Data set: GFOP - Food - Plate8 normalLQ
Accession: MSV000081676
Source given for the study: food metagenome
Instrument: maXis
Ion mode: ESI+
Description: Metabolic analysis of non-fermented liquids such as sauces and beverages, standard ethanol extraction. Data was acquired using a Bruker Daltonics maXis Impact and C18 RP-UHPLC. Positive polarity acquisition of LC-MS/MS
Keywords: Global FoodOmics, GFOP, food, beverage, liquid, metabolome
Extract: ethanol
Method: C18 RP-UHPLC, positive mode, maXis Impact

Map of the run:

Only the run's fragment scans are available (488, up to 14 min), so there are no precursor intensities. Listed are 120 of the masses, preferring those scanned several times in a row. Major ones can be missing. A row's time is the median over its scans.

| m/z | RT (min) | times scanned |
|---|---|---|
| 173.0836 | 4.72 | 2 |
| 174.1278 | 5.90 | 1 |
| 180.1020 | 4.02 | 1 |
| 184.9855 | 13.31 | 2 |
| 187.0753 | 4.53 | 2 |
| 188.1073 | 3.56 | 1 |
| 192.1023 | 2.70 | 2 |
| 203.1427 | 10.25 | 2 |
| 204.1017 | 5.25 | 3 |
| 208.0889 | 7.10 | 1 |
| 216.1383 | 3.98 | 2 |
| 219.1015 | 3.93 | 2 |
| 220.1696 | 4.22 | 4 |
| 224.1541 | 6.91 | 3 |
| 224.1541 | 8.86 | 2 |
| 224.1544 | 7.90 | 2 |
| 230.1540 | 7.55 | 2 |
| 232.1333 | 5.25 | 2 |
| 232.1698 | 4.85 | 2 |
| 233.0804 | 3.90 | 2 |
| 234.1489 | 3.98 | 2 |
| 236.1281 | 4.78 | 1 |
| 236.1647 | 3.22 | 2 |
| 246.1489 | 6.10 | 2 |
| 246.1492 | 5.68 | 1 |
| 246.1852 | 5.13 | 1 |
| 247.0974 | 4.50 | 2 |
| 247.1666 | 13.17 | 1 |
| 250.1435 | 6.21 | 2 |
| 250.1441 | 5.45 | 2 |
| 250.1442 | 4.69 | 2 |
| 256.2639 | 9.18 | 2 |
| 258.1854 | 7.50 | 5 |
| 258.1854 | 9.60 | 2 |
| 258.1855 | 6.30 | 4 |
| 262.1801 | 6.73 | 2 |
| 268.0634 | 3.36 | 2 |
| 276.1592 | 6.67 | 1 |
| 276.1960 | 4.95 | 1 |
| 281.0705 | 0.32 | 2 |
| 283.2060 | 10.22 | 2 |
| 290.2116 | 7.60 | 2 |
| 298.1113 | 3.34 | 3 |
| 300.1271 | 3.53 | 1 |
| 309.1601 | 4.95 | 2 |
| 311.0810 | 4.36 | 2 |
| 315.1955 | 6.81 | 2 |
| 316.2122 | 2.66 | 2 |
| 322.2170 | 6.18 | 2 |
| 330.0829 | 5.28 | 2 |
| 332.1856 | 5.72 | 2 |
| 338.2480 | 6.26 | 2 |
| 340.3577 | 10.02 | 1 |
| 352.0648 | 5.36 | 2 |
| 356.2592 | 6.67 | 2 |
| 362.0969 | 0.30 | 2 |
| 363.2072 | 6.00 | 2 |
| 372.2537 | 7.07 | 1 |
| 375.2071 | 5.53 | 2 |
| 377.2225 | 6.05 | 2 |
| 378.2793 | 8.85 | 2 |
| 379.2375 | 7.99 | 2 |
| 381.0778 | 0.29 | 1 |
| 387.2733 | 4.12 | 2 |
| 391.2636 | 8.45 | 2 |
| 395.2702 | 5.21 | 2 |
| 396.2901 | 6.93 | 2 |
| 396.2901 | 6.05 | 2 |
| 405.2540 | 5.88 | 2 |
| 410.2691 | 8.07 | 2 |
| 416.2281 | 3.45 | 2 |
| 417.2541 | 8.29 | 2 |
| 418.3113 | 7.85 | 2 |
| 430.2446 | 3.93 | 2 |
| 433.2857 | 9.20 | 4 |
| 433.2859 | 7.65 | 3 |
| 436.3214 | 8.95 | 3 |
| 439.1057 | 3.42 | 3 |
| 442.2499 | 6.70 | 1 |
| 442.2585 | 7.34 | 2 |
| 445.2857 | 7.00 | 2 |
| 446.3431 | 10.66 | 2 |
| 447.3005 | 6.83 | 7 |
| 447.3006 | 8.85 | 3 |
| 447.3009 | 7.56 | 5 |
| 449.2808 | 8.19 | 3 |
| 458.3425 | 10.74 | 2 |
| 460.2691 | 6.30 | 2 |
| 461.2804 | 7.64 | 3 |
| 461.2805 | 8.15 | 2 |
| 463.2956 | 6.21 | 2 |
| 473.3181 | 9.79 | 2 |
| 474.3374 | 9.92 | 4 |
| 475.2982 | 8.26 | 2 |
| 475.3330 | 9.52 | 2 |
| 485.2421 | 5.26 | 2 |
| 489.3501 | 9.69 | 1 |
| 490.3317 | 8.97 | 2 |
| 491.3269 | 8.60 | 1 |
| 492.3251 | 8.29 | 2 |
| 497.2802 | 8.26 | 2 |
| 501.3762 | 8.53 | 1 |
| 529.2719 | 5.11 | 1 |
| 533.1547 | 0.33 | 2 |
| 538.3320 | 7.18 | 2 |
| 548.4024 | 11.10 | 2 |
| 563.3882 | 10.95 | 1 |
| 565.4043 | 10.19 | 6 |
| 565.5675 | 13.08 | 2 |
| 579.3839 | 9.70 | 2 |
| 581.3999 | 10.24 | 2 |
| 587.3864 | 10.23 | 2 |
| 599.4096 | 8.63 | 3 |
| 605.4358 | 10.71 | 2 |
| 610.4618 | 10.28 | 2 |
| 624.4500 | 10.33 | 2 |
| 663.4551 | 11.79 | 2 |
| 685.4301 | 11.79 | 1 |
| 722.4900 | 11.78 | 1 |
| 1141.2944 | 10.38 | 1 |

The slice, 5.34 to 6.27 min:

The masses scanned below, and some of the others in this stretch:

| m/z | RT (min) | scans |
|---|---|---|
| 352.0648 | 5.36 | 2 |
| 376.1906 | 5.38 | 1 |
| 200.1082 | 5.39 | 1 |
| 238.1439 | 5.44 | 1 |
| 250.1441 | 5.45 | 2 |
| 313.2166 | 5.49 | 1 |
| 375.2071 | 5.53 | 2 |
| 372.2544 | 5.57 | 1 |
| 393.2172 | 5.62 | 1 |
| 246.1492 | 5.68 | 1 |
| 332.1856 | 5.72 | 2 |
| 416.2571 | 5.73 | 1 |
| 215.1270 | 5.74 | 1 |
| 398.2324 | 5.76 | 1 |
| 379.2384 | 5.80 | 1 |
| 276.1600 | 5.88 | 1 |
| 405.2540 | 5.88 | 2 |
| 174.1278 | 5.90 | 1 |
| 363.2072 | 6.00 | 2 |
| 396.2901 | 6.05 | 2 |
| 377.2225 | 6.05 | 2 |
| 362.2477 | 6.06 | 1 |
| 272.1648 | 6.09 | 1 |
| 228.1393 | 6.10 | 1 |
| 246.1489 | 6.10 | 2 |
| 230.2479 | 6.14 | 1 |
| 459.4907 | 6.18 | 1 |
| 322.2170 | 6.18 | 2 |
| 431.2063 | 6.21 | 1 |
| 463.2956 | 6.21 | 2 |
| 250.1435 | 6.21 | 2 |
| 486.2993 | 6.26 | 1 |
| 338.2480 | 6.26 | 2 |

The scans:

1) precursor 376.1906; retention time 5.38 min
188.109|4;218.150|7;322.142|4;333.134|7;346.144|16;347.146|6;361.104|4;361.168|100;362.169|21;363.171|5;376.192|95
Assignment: Ion formula C24H26NO3+; adduct and structure open.
Assigned peaks:
  346.144 = C22H20NO3+
  361.168 = C23H23NO3+•
  376.192 = precursor

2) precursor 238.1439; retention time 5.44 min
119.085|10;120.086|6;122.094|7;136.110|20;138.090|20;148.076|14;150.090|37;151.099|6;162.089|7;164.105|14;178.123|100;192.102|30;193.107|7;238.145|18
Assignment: Ion formula C13H20NO3+; adduct and structure open.
Assigned peaks:
  119.085 = C9H11+
  148.076 = C9H10NO+
  178.123 = C11H16NO+
  192.102 = C11H14NO2+
  238.145 = precursor

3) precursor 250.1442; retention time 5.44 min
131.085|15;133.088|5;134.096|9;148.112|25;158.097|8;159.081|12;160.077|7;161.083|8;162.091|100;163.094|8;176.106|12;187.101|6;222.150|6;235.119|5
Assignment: Ion formula C14H20NO3+; adduct and structure open.
Assigned peaks:
  131.085 = C10H11+
  134.096 = C9H12N+
  148.112 = C10H14N+
  158.097 = C11H12N+
  159.081 = C11H11O+
  162.091 = C10H12NO+

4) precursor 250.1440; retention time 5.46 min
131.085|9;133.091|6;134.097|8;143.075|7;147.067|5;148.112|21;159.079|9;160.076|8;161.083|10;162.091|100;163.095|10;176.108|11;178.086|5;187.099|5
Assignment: Ion formula C14H20NO3+; adduct and structure open.
Assigned peaks:
  131.085 = C10H11+
  134.097 = C9H12N+
  148.112 = C10H14N+
  159.079 = C11H11O+
  160.076 = C10H10NO+
  162.091 = C10H12NO+
  178.086 = C10H12NO2+

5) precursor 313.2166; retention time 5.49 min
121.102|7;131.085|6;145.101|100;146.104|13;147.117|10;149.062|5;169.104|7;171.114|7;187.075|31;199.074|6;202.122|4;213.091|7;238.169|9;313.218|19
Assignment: Ion formula C21H29O2+; adduct and structure open.
Assigned peaks:
  121.102 = C9H13+
  131.085 = C10H11+
  145.101 = C11H13+
  147.117 = C11H15+
  187.075 = C12H11O2+
  199.074 = C13H11O2+
  213.091 = C14H13O2+
  313.218 = precursor

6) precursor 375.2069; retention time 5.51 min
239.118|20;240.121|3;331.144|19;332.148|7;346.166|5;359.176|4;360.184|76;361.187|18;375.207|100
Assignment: C24H27N2O2+; most likely C24H26N2O2 as [M+H]+. No structure assigned.
Assigned peaks:
  239.118 = C15H15N2O+
  331.144 = C21H19N2O2+
  359.176 = C23H23N2O2+
  360.184 = C23H24N2O2+•
  375.207 = precursor

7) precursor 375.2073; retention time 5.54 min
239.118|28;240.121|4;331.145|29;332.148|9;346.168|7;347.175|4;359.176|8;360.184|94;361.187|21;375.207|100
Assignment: C24H27N2O2+; most likely C24H26N2O2 as [M+H]+. No structure assigned.
Assigned peaks:
  239.118 = C15H15N2O+
  331.145 = C21H19N2O2+
  347.175 = C22H23N2O2+
  359.176 = C23H23N2O2+
  360.184 = C23H24N2O2+•
  375.207 = precursor

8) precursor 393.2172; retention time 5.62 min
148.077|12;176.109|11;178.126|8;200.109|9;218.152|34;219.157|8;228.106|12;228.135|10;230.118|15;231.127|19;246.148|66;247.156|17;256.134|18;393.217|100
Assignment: Tentative composition C24H29N2O3+.

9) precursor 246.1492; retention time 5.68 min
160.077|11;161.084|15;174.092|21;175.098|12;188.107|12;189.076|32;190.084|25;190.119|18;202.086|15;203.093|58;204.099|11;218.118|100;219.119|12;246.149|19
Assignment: Ion formula C15H20NO2+; adduct and structure open.
Assigned peaks:
  161.084 = C10H11NO+•
  174.092 = C11H12NO+
  175.098 = C11H13NO+•
  188.107 = C12H14NO+
  202.086 = C12H12NO2+
  203.093 = C12H13NO2+•
  218.118 = C13H16NO2+
  246.149 = precursor

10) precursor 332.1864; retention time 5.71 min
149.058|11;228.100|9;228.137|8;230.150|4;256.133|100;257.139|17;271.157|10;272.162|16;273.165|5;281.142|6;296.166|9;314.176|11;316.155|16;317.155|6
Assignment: Ion formula C19H26NO4+; adduct and structure open.
Assigned peaks:
  256.133 = C16H18NO2+
  314.176 = C19H24NO3+
  316.155 = C18H22NO4+

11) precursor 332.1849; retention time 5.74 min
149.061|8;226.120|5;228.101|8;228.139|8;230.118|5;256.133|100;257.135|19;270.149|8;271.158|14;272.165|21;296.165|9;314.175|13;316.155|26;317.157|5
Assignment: Ion formula C19H26NO4+; adduct and structure open.
Assigned peaks:
  149.061 = C9H9O2+
  228.101 = C14H14NO2+
  230.118 = C14H16NO2+
  256.133 = C16H18NO2+
  270.149 = C17H20NO2+
  271.158 = C17H21NO2+•
  272.165 = C17H22NO2+
  296.165 = C19H22NO2+
  314.175 = C19H24NO3+
  316.155 = C18H22NO4+

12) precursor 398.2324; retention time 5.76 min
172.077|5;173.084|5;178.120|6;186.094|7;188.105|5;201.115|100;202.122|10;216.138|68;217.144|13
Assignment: Tentative composition C24H32NO4+.
Assigned peaks:
  172.077 = C11H10NO+
  201.115 = C13H15NO+•
  202.122 = C13H16NO+
  216.138 = C14H18NO+
  217.144 = C11H21O4+

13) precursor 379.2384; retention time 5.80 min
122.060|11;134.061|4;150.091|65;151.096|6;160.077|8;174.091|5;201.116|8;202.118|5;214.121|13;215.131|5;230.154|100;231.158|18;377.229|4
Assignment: Tentative composition C24H31N2O2+.
Assigned peaks:
  122.060 = C7H8NO+
  134.061 = C8H8NO+
  150.091 = C9H12NO+
  174.091 = C11H12NO+
  230.154 = C15H20NO+

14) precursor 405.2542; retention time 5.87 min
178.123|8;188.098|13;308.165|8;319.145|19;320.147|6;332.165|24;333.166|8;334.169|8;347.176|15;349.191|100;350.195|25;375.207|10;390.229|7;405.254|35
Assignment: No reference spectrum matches. Ranked ion formulas (unconfirmed): C26H33N2O2+ 0.56. The first would be C26H32N2O2 as [M+H]+. If C26H33N2O2+: assigned ions: 375.207 C24H27N2O2+, 349.191 C22H25N2O2+, 347.176 C22H23N2O2+, 332.165 C22H22NO2+, 319.145 C20H19N2O2+, 308.165 C20H22NO2+, 178.123 C11H16NO+. Precursor loses C4H8 to 349.191.

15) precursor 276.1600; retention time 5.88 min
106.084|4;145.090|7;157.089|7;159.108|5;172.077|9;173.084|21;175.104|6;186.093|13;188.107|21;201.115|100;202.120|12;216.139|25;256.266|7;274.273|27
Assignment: Tentative composition C16H22NO3+.
Assigned peaks:
  173.084 = C11H11NO+•
  188.107 = C12H14NO+
  201.115 = C13H15NO+•
Candidates for C16H21NO3 [M+H]+, with the chance of each:
  COC(=O)C1C(=O)N(C)c2cc(C)c(C)cc2C1(C)C 0.17
  other 0.83

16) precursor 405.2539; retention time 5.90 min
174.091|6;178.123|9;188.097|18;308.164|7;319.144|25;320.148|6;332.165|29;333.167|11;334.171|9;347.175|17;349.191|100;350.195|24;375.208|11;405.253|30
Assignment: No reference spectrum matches. Ranked ion formulas (unconfirmed): C26H33N2O2+ 0.37. Precursor loses C4H8 to 349.191.

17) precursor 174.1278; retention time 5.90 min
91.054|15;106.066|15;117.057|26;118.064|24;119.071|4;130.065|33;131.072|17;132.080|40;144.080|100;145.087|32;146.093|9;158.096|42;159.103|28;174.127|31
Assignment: Ion formula C12H16N+; adduct and structure open.
Assigned peaks:
  91.054 = C7H7+
  106.066 = C7H8N+
  117.057 = C8H7N+•
  118.064 = C8H8N+
  130.065 = C9H8N+
  132.080 = C9H10N+
  144.080 = C10H10N+
  158.096 = C11H12N+
  174.127 = precursor
Candidates for C12H15N [M+H]+, with the chance of each:
  2,2,4-Trimethyl-1,2-dihydroquinoline, CC1=CC(C)(C)Nc2ccccc21 0.19
  2-ethyl-3-methyl-3,4-dihydroquinoline, CCC1=Nc2ccccc2CC1C 0.04
  4-ethyl-2-methyl-1,2-dihydroquinoline, CCC1=CC(C)Nc2ccccc21 0.03
  other 0.74

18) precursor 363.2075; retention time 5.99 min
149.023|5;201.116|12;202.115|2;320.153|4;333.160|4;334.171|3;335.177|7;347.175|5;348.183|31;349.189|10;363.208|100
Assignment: Tentative composition C23H27N2O2+.
Assigned peaks:
  320.153 = C20H20N2O2+•
  333.160 = C21H21N2O2+
  335.177 = C21H23N2O2+
  347.175 = C22H23N2O2+
  348.183 = C22H24N2O2+•
  363.208 = precursor
Candidates for C23H27N2O2 [M]+, with the chance of each:
  CCOc1ccc(-n2c(-c3ccc(OC)cc3)c[n+]3c2CCCCC3)cc1 0.29
  other 0.71

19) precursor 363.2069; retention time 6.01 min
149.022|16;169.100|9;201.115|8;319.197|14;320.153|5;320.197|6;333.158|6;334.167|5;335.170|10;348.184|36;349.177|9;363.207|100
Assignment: Tentative composition C23H27N2O2+. A better scan would help confirm this.
Assigned peaks:
  169.100 = C13H13+
  201.115 = C13H15NO+•
  320.153 = C20H20N2O2+•
  334.167 = C21H22N2O2+•
  348.184 = C22H24N2O2+•
  363.207 = precursor
Candidates for C23H27N2O2 [M]+, with the chance of each:
  CCOc1ccc(-n2c(-c3ccc(OC)cc3)c[n+]3c2CCCCC3)cc1 0.18
  other 0.82

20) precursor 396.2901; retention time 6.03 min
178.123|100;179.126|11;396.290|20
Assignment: C26H38NO2+; most likely C26H37NO2 as [M+H]+. No structure assigned.
Assigned peaks:
  178.123 = C11H16NO+
  396.290 = precursor

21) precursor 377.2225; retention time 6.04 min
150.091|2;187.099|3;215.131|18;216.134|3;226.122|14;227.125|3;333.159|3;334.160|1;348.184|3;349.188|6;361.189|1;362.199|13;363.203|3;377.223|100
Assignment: Ion formula C24H29N2O2+; adduct and structure open.
Assigned peaks:
  150.091 = C9H12NO+
  187.099 = C12H13NO+•
  215.131 = C14H17NO+•
  226.122 = C15H16NO+
  333.159 = C21H21N2O2+
  348.184 = C22H24N2O2+•
  362.199 = C23H26N2O2+•
  377.223 = precursor

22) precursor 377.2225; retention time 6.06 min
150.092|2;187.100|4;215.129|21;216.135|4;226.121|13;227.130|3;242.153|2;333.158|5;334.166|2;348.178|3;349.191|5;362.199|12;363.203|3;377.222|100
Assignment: Ion formula C24H29N2O2+; adduct and structure open.
Assigned peaks:
  150.092 = C9H12NO+
  187.100 = C12H13NO+•
  215.129 = C14H17NO+•
  227.130 = C15H17NO+•
  242.153 = C16H20NO+
  349.191 = C22H25N2O2+
  362.199 = C23H26N2O2+•
  377.222 = precursor

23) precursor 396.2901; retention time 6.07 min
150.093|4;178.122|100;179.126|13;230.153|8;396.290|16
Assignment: C26H38NO2+; most likely C26H37NO2 as [M+H]+. No structure assigned.
Assigned peaks:
  178.122 = C11H16NO+
  230.153 = C15H20NO+
  396.290 = precursor

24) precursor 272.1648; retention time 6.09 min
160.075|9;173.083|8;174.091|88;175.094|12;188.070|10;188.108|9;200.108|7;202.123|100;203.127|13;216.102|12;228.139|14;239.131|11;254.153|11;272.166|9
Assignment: C17H22NO2+; most likely C17H21NO2 as [M+H]+. No structure assigned.
Assigned peaks:
  160.075 = C10H10NO+
  174.091 = C11H12NO+
  188.070 = C11H10NO2+
  188.108 = C12H14NO+
  202.123 = C13H16NO+
  216.102 = C13H14NO2+
  228.139 = C15H18NO+
  239.131 = C16H17NO+•
  254.153 = C17H20NO+
  272.166 = precursor

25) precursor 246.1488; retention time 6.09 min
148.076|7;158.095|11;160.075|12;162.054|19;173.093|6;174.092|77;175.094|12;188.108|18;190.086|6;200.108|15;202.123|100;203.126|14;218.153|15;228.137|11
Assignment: C15H20NO2+; most likely C15H19NO2 as [M+H]+. No structure assigned.
Assigned peaks:
  148.076 = C9H10NO+
  160.075 = C10H10NO+
  162.054 = C9H8NO2+
  174.092 = C11H12NO+
  190.086 = C11H12NO2+
  202.123 = C13H16NO+
  218.153 = C14H20NO+

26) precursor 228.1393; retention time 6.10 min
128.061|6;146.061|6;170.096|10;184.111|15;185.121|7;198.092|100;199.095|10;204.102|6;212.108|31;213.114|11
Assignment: Ion formula C15H18NO+; adduct and structure open.
Assigned peaks:
  170.096 = C12H12N+
  184.111 = C13H14N+
  198.092 = C13H12NO+

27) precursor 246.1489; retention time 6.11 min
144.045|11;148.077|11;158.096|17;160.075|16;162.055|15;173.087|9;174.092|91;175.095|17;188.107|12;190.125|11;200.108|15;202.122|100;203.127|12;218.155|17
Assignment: C15H20NO2+; most likely C15H19NO2 as [M+H]+. No structure assigned.
Assigned peaks:
  144.045 = C9H6NO+
  158.096 = C11H12N+
  160.075 = C10H10NO+
  162.055 = C9H8NO2+
  174.092 = C11H12NO+
  188.107 = C12H14NO+
  200.108 = C13H14NO+
  202.122 = C13H16NO+
  218.155 = C14H20NO+

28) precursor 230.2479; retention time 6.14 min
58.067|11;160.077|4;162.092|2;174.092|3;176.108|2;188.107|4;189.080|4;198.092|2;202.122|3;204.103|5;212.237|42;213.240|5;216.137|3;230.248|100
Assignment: C14H32NO+; most likely C14H31NO as [M+H]+. No structure assigned.
Assigned peaks:
  212.237 = C14H30N+
  230.248 = precursor

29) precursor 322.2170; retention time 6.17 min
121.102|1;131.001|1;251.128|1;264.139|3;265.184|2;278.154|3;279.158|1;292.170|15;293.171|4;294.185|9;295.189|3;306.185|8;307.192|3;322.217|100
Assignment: Ion formula C22H28NO+; adduct and structure open.
Assigned peaks:
  278.154 = C19H20NO+
  292.170 = C20H22NO+
  294.185 = C20H24NO+
  306.185 = C21H24NO+
  307.192 = C21H25NO+•
  322.217 = precursor

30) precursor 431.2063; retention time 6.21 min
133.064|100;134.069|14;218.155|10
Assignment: C24H31O7+; most likely C24H30O7 as [M+H]+. No structure assigned.
Assigned peaks:
  133.064 = C9H9O+

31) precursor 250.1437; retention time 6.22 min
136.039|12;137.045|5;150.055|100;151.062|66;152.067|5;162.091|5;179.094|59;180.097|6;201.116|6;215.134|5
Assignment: Formula only (level 4): ion C14H20NO3+; adduct uncertain.
Assigned peaks:
  136.039 = C7H6NO2+
  150.055 = C8H8NO2+
  151.062 = C8H9NO2+•
  162.091 = C10H12NO+
  179.094 = C10H13NO2+•

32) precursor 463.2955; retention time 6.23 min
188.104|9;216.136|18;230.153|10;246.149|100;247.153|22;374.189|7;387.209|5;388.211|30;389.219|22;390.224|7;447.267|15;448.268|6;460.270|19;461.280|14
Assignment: Tentative composition C29H39N2O3+.

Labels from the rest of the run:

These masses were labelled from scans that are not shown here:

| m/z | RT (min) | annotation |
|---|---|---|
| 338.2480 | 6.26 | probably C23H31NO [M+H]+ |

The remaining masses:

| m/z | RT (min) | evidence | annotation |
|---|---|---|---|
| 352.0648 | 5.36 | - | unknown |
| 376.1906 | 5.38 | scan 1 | C24H26NO3+ |
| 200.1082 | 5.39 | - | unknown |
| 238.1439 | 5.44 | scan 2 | C13H20NO3+ |
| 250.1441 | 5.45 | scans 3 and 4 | C14H20NO3+ |
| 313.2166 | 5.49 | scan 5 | C21H29O2+ |
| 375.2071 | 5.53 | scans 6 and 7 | probably C24H26N2O2 [M+H]+ |
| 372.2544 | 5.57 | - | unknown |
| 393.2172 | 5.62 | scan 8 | tentatively C24H29N2O3+ |
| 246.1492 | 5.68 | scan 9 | C15H20NO2+ |
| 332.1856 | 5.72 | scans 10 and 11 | C19H26NO4+ |
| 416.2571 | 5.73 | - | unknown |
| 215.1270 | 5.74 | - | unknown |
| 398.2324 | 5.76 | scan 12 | tentatively C24H32NO4+ |
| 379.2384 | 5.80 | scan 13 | tentatively C24H31N2O2+ |
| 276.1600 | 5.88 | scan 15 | tentatively C16H22NO3+ |
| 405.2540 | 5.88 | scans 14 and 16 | unknown |
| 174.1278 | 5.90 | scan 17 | C12H16N+ |
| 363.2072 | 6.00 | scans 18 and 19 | tentatively C23H27N2O2+ |
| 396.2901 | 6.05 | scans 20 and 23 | probably C26H37NO2 [M+H]+ |
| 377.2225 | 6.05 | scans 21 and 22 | C24H29N2O2+ |
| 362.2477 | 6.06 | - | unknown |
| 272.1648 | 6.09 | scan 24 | probably C17H21NO2 [M+H]+ |
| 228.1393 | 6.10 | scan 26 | C15H18NO+ |
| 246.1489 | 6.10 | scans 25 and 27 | probably C15H19NO2 [M+H]+ |
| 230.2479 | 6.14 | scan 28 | probably C14H31NO [M+H]+ |
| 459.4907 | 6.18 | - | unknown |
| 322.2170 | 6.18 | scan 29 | C22H28NO+ |
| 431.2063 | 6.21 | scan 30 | probably C24H30O7 [M+H]+ |
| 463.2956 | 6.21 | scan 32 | tentatively C29H39N2O3+ |
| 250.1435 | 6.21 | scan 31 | C14H20NO3+ |
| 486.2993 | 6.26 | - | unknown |